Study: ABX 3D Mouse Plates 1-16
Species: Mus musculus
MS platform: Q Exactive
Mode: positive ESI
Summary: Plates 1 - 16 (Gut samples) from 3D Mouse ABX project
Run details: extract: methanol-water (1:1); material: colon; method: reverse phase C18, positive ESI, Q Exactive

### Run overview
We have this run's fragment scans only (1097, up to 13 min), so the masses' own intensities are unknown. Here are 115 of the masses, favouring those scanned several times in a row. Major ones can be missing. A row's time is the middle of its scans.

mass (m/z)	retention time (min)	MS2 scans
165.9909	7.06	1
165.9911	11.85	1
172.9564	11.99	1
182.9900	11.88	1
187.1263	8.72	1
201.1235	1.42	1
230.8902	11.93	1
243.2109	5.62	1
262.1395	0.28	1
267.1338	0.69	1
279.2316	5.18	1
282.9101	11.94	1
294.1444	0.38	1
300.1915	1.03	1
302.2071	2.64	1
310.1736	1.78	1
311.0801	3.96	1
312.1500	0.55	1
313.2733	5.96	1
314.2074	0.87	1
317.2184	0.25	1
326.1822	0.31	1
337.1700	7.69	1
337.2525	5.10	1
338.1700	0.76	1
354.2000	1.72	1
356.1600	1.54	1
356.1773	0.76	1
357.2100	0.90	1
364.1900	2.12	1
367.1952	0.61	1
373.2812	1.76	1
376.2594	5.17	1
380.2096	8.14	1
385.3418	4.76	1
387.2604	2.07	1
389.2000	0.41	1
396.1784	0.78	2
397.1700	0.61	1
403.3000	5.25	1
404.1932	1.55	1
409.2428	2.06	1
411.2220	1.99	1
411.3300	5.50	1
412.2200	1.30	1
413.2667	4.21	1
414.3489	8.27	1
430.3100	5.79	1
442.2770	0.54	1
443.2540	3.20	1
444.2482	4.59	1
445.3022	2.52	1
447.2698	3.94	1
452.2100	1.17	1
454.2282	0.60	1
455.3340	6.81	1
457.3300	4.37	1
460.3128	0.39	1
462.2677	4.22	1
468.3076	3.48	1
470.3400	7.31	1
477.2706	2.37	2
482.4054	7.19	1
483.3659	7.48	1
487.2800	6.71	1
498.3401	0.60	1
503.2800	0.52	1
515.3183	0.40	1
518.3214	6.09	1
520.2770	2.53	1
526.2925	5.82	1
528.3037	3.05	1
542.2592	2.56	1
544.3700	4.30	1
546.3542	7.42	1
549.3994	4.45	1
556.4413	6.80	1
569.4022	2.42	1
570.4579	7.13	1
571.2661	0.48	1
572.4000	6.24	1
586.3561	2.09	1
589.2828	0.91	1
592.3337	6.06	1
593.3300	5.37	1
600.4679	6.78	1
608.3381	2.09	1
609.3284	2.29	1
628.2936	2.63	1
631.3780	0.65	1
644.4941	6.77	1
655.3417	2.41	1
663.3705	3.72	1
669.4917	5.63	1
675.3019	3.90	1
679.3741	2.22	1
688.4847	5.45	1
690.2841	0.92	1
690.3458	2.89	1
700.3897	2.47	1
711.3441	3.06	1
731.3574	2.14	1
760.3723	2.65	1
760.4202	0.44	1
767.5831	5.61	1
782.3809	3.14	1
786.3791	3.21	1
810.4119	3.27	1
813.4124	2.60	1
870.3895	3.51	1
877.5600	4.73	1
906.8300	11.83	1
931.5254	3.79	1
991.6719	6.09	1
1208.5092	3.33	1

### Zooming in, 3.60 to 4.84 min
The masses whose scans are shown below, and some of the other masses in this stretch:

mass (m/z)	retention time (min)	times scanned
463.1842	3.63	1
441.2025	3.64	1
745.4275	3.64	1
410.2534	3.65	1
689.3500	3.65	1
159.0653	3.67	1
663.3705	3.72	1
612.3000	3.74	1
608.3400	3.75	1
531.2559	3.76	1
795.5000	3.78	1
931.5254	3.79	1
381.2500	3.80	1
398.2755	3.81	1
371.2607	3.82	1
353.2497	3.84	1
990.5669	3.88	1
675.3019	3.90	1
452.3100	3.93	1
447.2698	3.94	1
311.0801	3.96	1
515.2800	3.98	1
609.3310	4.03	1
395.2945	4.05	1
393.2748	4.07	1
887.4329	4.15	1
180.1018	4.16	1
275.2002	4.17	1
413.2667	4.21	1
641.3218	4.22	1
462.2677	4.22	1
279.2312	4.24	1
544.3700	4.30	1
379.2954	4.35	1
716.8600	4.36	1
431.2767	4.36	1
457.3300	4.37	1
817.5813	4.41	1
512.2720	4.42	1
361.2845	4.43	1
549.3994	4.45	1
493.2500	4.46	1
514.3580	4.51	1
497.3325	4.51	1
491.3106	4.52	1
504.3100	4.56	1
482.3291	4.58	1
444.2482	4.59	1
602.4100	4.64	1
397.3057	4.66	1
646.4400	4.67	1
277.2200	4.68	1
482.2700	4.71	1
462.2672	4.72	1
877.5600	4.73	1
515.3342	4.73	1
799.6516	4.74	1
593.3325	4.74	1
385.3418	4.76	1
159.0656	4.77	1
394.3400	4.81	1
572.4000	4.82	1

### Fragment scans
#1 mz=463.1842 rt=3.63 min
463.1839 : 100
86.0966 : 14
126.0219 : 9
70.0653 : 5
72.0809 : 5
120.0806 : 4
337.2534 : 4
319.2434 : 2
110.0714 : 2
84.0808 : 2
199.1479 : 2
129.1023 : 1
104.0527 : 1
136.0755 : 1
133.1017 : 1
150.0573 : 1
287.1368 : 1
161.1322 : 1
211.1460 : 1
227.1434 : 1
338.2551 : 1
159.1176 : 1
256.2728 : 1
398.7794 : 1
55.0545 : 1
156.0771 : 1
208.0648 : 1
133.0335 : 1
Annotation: [M+Na]+ of C24H28N2O6; best candidate, uncertain: Diferuloyl putrescine, COc1cc(C=CC(=O)NCCCCNC(=O)C=Cc2ccc(O)c(OC)c2)ccc1O. Confidence 0.63.
Possible structures for C24H28N2O6 [M+Na]+ (probability):
  Diferuloyl putrescine, COc1cc(C=CC(=O)NCCCCNC(=O)C=Cc2ccc(O)c(OC)c2)ccc1O, p=63%
  COc1ccc(C=CC(=O)NCCCCNC(=O)C=Cc2ccc(OC)c(O)c2)cc1O, p=5%
  other, p=32%
Peaks:
  463.1839 C24H28N2NaO6+ (precursor)
  287.1368 C14H20N2NaO3+ loss of C10H8O3
  227.1434 C16H19O+
  199.1479 C15H19+
  161.1322 C12H17+
  159.1176 C12H15+
  136.0755 C8H10NO+
  133.1017 C10H13+
  129.1023 C6H13N2O+
  120.0806 C8H10N+
  86.0966 C5H12N+
  84.0808 C5H10N+
  72.0809 C4H10N+
  70.0653 C4H8N+
  55.0545 C4H7+

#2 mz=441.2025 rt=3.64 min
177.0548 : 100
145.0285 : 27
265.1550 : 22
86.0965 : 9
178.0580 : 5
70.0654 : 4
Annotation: Comes out with scan 1, and the two masses fit one molecule, C24H28N2O6, as [M+Na]+ there and [M+H]+ here. Level 3: C24H28N2O6 | [M+H]+ | Diferuloyl putrescine or isomer | c1(O)ccc(C=CC(=O)NCCCCNC(=O)C=Cc2ccc(O)c(OC)c2)cc1OC. (Phenols).
Peaks:
  265.1550 C14H21N2O3+ loss of C10H8O3
  177.0548 C10H9O3+
  145.0285 C9H5O2+

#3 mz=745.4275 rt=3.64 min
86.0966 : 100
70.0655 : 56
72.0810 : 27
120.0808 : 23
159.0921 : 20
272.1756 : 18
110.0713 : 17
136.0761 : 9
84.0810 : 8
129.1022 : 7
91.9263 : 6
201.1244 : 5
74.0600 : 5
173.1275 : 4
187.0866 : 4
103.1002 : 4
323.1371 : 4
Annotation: Ion formula probably C36H57N8O9+. This scan alone may not settle the call. Confidence 0.65.
Peaks:
  323.1371 C15H15N8O+
  272.1756 C16H22N3O+
  201.1244 C9H17N2O3+
  187.0866 C11H11N2O+
  159.0921 C10H11N2+
  136.0761 C8H10NO+
  129.1022 C6H13N2O+
  120.0808 C8H10N+
  110.0713 C5H8N3+
  86.0966 C5H12N+
  84.0810 C5H10N+
  74.0600 C3H8NO+
  72.0810 C4H10N+
  70.0655 C4H8N+

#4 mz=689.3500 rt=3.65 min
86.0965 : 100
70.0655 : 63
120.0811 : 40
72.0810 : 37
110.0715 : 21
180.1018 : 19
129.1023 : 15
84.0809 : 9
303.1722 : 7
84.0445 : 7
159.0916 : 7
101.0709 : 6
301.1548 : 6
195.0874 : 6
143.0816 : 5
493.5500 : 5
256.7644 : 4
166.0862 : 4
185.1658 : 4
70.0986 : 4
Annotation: Small ions: 159.0916 C10H11N2+, 129.1023 C6H13N2O+, 120.0811 C8H10N+, 110.0715 C5H8N3+, 101.0709 C4H9N2O+, 86.0965 C5H12N+, 84.0809 C5H10N+, 84.0445 C4H6NO+, 72.0810 C4H10N+, 70.0655 C4H8N+. No confident formula. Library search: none.

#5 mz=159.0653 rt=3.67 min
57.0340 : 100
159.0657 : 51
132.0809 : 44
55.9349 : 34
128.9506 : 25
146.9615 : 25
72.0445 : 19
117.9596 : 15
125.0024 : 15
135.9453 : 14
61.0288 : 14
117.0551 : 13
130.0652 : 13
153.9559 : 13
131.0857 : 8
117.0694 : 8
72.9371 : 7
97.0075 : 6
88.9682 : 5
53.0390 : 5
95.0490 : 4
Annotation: Ion formula probably C7H11O4+.

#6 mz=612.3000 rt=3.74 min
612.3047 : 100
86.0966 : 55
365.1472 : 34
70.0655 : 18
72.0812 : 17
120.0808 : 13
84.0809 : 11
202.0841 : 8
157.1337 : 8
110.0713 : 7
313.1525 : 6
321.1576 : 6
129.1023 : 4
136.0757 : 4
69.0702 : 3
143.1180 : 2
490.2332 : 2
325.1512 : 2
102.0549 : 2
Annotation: Small ions: 157.1337 C8H17N2O+, 136.0757 C8H10NO+, 129.1023 C6H13N2O+, 120.0808 C8H10N+, 110.0713 C5H8N3+, 86.0966 C5H12N+, 84.0809 C5H10N+, 72.0812 C4H10N+, 70.0655 C4H8N+, 69.0702 C5H9+. No confident formula. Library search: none.

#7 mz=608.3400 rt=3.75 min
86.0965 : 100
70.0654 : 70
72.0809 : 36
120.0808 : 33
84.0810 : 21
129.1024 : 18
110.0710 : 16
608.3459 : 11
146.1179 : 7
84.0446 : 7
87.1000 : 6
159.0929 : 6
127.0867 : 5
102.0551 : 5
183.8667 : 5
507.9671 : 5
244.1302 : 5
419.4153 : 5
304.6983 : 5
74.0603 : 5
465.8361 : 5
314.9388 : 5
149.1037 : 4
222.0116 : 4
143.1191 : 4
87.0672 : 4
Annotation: Ion formula probably C31H47N5NaO6+. This ion alone may not settle the call. Confidence 0.64.
Peaks:
  608.3459 C31H47N5NaO6+ (precursor)
  222.0116 C6H5N3NaO5+
  149.1037 C4H13N4O2+
  146.1179 C7H16NO2+
  129.1024 C6H13N2O+
  127.0867 C6H11N2O+
  120.0808 C8H10N+
  110.0710 C5H8N3+
  102.0551 C4H8NO2+
  86.0965 C5H12N+
  84.0810 C5H10N+
  84.0446 C4H6NO+
  74.0603 C3H8NO+
  72.0809 C4H10N+
  70.0654 C4H8N+

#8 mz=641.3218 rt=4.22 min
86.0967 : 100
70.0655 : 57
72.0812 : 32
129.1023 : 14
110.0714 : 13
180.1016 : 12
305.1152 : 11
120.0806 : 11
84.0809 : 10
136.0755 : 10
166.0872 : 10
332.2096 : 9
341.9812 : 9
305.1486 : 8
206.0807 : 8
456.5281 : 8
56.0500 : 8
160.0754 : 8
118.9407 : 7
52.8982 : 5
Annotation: Small ions: 136.0755 C8H10NO+, 129.1023 C6H13N2O+, 120.0806 C8H10N+, 110.0714 C5H8N3+, 86.0967 C5H12N+, 84.0809 C5H10N+, 72.0812 C4H10N+, 70.0655 C4H8N+, 56.0500 C3H6N+. No confident formula. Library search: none.

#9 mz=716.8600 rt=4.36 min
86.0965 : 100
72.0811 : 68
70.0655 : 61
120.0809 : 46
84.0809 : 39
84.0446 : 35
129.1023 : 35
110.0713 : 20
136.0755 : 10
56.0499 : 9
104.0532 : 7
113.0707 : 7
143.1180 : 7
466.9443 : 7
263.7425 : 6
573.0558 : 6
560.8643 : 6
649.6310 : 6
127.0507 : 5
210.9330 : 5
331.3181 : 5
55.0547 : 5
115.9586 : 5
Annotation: Small ions: 143.1180 C7H15N2O+, 129.1023 C6H13N2O+, 127.0507 C5H7N2O2+, 120.0809 C8H10N+, 113.0707 C5H9N2O+, 110.0713 C5H8N3+, 86.0965 C5H12N+, 84.0809 C5H10N+, 84.0446 C4H6NO+, 72.0811 C4H10N+, 70.0655 C4H8N+, 56.0499 C3H6N+, 55.0547 C4H7+. No confident formula. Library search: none.

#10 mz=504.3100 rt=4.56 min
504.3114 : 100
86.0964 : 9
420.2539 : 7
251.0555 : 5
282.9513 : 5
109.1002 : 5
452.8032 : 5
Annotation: The ion is C27H47NNaO4S+. This ion alone may not settle the call.

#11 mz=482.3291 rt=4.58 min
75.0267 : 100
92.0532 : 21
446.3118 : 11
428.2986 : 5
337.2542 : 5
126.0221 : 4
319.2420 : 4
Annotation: Tentatively CSCCNC(=O)CCC(C)C1CCC2C3C(O)C(O)C4CC(O)CCC4(C)C3CCC12C or a related isomer (C27H47NO4S, [M+H]+). Confidence 0.52. Class: Steroids and steroid derivatives.
Possible structures for C27H47NO4S [M+H]+ (probability):
  CSCCNC(=O)CCC(C)C1CCC2C3C(O)C(O)C4CC(O)CCC4(C)C3CCC12C, p=34%
  CSCCNC(=O)CCC(C)C1CCC2C3C(O)CC4CC(O)CCC4(C)C3CC(O)C12C, p=17%
  other, p=49%
Peaks:
  428.2986 C27H42NOS+ loss of 3 H2O
  337.2542 C24H33O+
  319.2420 C24H31+
  126.0221 C2H8NO3S+
  92.0532 C3H10NS+
  75.0267 C3H7S+

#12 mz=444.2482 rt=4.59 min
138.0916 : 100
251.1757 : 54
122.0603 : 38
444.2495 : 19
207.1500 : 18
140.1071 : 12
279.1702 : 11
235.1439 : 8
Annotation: Small ions: 140.1071 C8H14NO+, 138.0916 C8H12NO+, 122.0603 C7H8NO+. Tentative formulas, best first: C24H34N3O5+ 0.15. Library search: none.

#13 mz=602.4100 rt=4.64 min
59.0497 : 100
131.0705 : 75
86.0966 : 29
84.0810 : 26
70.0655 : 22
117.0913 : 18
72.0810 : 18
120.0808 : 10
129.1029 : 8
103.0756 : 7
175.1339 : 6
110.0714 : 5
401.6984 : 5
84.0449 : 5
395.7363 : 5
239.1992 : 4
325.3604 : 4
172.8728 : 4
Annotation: Small ions: 131.0705 C6H11O3+, 129.1029 C6H13N2O+, 120.0808 C8H10N+, 117.0913 C6H13O2+, 110.0714 C5H8N3+, 103.0756 C5H11O2+, 86.0966 C5H12N+, 84.0810 C5H10N+, 72.0810 C4H10N+, 70.0655 C4H8N+, 59.0497 C3H7O+. No confident formula. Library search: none.

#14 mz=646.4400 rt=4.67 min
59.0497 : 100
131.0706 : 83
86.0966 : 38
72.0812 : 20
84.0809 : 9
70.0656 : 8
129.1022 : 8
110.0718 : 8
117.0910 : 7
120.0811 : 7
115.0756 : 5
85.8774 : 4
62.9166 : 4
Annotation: Ion formula probably C30H64NO13+. This scan alone may not settle the call. Confidence 0.69.
Peaks:
  131.0706 C6H11O3+
  117.0910 C6H13O2+
  115.0756 C6H11O2+
  59.0497 C3H7O+

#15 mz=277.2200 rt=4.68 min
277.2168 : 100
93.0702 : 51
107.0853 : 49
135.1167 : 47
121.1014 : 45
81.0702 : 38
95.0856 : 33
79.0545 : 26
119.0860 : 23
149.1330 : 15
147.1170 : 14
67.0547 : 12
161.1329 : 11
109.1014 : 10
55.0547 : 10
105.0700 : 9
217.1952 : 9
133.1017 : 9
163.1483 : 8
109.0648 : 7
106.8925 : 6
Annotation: Small ions: 67.0547 C5H7+, 55.0547 C4H7+. No confident formula. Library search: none.

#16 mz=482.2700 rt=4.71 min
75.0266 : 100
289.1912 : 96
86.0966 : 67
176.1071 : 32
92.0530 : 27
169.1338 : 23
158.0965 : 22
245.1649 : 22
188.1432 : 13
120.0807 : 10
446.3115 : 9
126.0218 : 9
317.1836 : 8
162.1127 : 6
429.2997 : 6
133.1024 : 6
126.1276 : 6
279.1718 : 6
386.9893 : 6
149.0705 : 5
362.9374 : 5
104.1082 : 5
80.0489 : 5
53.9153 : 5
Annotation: Small ions: 169.1338 C9H17N2O+, 162.1127 C7H16NO3+, 158.0965 C11H12N+, 126.1276 C8H16N+, 120.0807 C8H10N+, 86.0966 C5H12N+. No confident formula. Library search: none.

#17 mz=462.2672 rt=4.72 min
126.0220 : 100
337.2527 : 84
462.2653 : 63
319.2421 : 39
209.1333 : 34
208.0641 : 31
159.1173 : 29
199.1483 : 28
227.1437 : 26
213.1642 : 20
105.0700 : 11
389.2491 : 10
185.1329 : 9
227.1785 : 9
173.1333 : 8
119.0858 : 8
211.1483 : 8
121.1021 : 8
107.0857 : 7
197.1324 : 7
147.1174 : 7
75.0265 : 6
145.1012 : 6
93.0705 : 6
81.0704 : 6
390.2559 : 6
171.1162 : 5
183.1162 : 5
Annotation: Ion formula probably C26H40NO4S+. Confidence 0.64.
Peaks:
  462.2653 C26H40NO4S+ (precursor)
  337.2527 C24H33O+ loss of C2H7NO3S
  319.2421 C24H31+
  227.1437 C16H19O+
  213.1642 C16H21+
  211.1483 C16H19+
  209.1333 C16H17+
  208.0641 C7H14NO4S+
  199.1483 C15H19+
  197.1324 C15H17+
  185.1329 C14H17+
  183.1162 C14H15+
  173.1333 C13H17+
  171.1162 C13H15+
  159.1173 C12H15+
  147.1174 C11H15+
  145.1012 C11H13+
  126.0220 C2H8NO3S+
  121.1021 C9H13+
  119.0858 C9H11+
  107.0857 C8H11+
  105.0700 C8H9+
  93.0705 C7H9+
  81.0704 C6H9+
  75.0265 C3H7S+

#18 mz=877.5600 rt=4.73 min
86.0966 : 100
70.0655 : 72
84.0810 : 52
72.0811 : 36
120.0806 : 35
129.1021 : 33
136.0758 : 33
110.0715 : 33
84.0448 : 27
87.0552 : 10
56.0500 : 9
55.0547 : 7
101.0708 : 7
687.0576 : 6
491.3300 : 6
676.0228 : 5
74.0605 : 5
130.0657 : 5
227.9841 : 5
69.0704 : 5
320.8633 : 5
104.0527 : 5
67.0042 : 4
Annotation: Small ions: 136.0758 C8H10NO+, 129.1021 C6H13N2O+, 120.0806 C8H10N+, 110.0715 C5H8N3+, 101.0708 C4H9N2O+, 87.0552 C3H7N2O+, 86.0966 C5H12N+, 84.0810 C5H10N+, 84.0448 C4H6NO+, 74.0605 C3H8NO+, 72.0811 C4H10N+, 70.0655 C4H8N+, 56.0500 C3H6N+, 55.0547 C4H7+. No confident formula. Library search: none.

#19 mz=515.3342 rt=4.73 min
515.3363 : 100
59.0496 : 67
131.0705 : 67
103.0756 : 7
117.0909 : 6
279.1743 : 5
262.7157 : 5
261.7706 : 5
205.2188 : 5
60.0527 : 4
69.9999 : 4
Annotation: Ion formula probably C29H48NaO6+. This spectrum alone may not be enough to confirm it. Confidence 0.54.
Peaks:
  515.3363 C29H48NaO6+ (precursor)
  279.1743 C20H23O+
  131.0705 C6H11O3+
  117.0909 C6H13O2+
  103.0756 C5H11O2+
  59.0496 C3H7O+

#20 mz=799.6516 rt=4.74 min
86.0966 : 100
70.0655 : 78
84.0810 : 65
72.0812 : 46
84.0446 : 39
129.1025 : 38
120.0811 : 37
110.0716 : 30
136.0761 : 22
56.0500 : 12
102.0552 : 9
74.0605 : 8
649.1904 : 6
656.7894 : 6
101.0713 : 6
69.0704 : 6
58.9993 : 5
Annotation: Small ions: 136.0761 C8H10NO+, 129.1025 C6H13N2O+, 120.0811 C8H10N+, 110.0716 C5H8N3+, 102.0552 C4H8NO2+, 101.0713 C4H9N2O+, 86.0966 C5H12N+, 84.0810 C5H10N+, 84.0446 C4H6NO+, 74.0605 C3H8NO+, 72.0812 C4H10N+, 70.0655 C4H8N+, 69.0704 C5H9+, 56.0500 C3H6N+. No confident formula. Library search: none.

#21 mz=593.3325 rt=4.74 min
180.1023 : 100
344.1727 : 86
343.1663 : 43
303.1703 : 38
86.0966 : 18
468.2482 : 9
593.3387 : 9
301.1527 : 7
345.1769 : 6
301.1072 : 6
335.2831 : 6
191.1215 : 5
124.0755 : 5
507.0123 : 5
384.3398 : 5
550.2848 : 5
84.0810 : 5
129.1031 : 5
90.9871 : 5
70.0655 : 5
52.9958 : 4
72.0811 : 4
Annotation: [M+H]+ of C33H44N4O6; best candidate, uncertain: Urobilinogen, CCC1=C(C)C(Cc2[nH]c(Cc3[nH]c(CC4NC(=O)C(C)=C4CC)c(C)c3CCC(=O)O)c(CCC(=O)O)c2C)NC1=O. Confidence 0.57. Class: Tetrapyrroles and derivatives.
Possible structures for C33H44N4O6 [M+H]+ (probability):
  Urobilinogen, CCC1=C(C)C(Cc2[nH]c(Cc3[nH]c(CC4NC(=O)C(C)=C4CC)c(C)c3CCC(=O)O)c(CCC(=O)O)c2C)NC1=O, p=57%
  CCC=C(C)C(Cc1[nH]c(C=C2N=C(CC3NC(=O)C(C)=C3CC)C(C)=C2CCC(=O)O)c(CCC(=O)O)c1C)NC=O, p=5%
  other, p=38%
Peaks:
  593.3387 C33H45N4O6+ (precursor)
  468.2482 C26H34N3O5+ loss of C7H11NO
  344.1727 C19H24N2O4+•
  343.1663 C19H23N2O4+
  303.1703 C17H23N2O3+
  301.1072 C17H17O5+
  180.1023 C10H14NO2+
  129.1031 C6H13N2O+
  124.0755 C7H10NO+
  86.0966 C5H12N+
  84.0810 C5H10N+
  72.0811 C4H10N+
  70.0655 C4H8N+

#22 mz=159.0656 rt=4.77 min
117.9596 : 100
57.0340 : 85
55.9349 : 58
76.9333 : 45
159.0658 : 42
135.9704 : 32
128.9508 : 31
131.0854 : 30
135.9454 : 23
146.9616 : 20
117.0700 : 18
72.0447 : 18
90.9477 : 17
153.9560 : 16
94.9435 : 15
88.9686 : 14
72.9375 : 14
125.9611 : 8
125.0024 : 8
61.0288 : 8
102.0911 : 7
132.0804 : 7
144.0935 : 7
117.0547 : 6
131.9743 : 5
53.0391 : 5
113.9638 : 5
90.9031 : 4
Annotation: C7H11O4+; most likely C7H10O4 as [M+H]+. No structure assigned.

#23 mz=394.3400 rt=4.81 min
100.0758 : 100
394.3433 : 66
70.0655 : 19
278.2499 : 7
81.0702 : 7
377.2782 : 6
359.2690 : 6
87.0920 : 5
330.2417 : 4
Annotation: Small ions: 100.0758 C5H10NO+, 87.0920 C4H11N2+, 81.0702 C6H9+, 70.0655 C4H8N+. No confident formula. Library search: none.

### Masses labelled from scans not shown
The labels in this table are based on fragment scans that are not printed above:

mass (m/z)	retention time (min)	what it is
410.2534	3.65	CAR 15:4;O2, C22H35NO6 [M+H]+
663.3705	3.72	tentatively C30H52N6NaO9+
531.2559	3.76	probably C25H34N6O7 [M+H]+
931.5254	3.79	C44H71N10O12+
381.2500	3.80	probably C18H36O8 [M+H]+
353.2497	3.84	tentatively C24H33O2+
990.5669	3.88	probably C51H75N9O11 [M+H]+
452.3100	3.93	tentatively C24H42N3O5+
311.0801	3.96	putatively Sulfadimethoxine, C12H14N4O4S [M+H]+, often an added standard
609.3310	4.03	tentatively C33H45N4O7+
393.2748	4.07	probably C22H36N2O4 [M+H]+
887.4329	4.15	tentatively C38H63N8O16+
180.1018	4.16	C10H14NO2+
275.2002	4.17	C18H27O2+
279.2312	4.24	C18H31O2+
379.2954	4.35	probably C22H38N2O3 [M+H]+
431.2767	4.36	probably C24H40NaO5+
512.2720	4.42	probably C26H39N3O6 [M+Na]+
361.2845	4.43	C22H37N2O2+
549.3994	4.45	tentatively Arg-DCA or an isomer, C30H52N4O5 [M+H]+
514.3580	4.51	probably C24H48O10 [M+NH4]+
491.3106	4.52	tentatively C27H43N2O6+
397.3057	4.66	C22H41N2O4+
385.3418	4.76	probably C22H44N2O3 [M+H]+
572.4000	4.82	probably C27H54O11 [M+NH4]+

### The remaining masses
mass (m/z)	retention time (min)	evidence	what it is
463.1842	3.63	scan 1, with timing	probably [M+Na]+ of the molecule that gives 441.2025 (tentatively Diferuloyl putrescine or an isomer)
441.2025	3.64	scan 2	tentatively Diferuloyl putrescine or an isomer, C24H28N2O6 [M+H]+
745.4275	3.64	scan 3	tentatively C36H57N8O9+
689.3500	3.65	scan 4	not assigned
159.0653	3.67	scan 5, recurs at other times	tentatively C7H11O4+ (perhaps background, or a peak's tail)
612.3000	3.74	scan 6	not assigned
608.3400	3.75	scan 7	tentatively C31H47N5NaO6+
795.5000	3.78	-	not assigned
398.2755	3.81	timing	probably [M+NH4]+ of the molecule that gives 381.2500 (C18H36O8)
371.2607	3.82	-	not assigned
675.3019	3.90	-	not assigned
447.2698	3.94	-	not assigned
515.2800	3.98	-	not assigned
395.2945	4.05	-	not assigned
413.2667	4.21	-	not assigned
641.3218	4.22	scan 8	not assigned
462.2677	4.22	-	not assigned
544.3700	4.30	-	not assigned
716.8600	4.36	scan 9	not assigned
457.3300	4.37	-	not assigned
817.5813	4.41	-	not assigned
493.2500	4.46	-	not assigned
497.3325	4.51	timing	probably [M+H]+ of the molecule that gives 514.3580 (C24H48O10)
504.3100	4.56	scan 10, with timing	probably [M+Na]+ of the molecule that gives 482.3291 (C27H47NO4S)
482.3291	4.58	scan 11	tentatively CSCCNC(=O)CCC(C)C1CCC2C3C(O)C(O)C4CC(O)CCC4(C)C3CCC12C or an isomer, C27H47NO4S [M+H]+
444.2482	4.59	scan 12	not assigned
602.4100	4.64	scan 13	not assigned
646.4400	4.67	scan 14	tentatively C30H64NO13+
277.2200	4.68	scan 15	not assigned
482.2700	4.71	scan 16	not assigned
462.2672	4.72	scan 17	tentatively C26H40NO4S+
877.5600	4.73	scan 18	not assigned
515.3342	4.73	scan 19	tentatively C29H48NaO6+
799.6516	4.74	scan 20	not assigned
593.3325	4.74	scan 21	tentatively Urobilinogen, C33H44N4O6 [M+H]+
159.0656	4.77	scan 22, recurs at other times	probably C7H10O4 [M+H]+ (perhaps background, or a peak's tail)
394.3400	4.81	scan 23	not assigned

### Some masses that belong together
- At 3.64 min, 2 masses probably come from one molecule, tentatively Diferuloyl putrescine or an isomer (C24H28N2O6): 441.2025 [M+H]+ and 463.1842 [M+Na]+.
- At 3.80 min, 2 masses probably come from one molecule, C18H36O8: 381.2500 [M+H]+ and 398.2755 [M+NH4]+.
- At 4.51 min, 2 masses probably come from one molecule, C24H48O10: 514.3580 [M+NH4]+ and 497.3325 [M+H]+.
- At 4.58 min, 2 masses probably come from one molecule, tentatively CSCCNC(=O)CCC(C)C1CCC2C3C(O)C(O)C4CC(O)CCC4(C)C3CCC12C or an isomer (C27H47NO4S): 482.3291 [M+H]+ and 504.3100 [M+Na]+.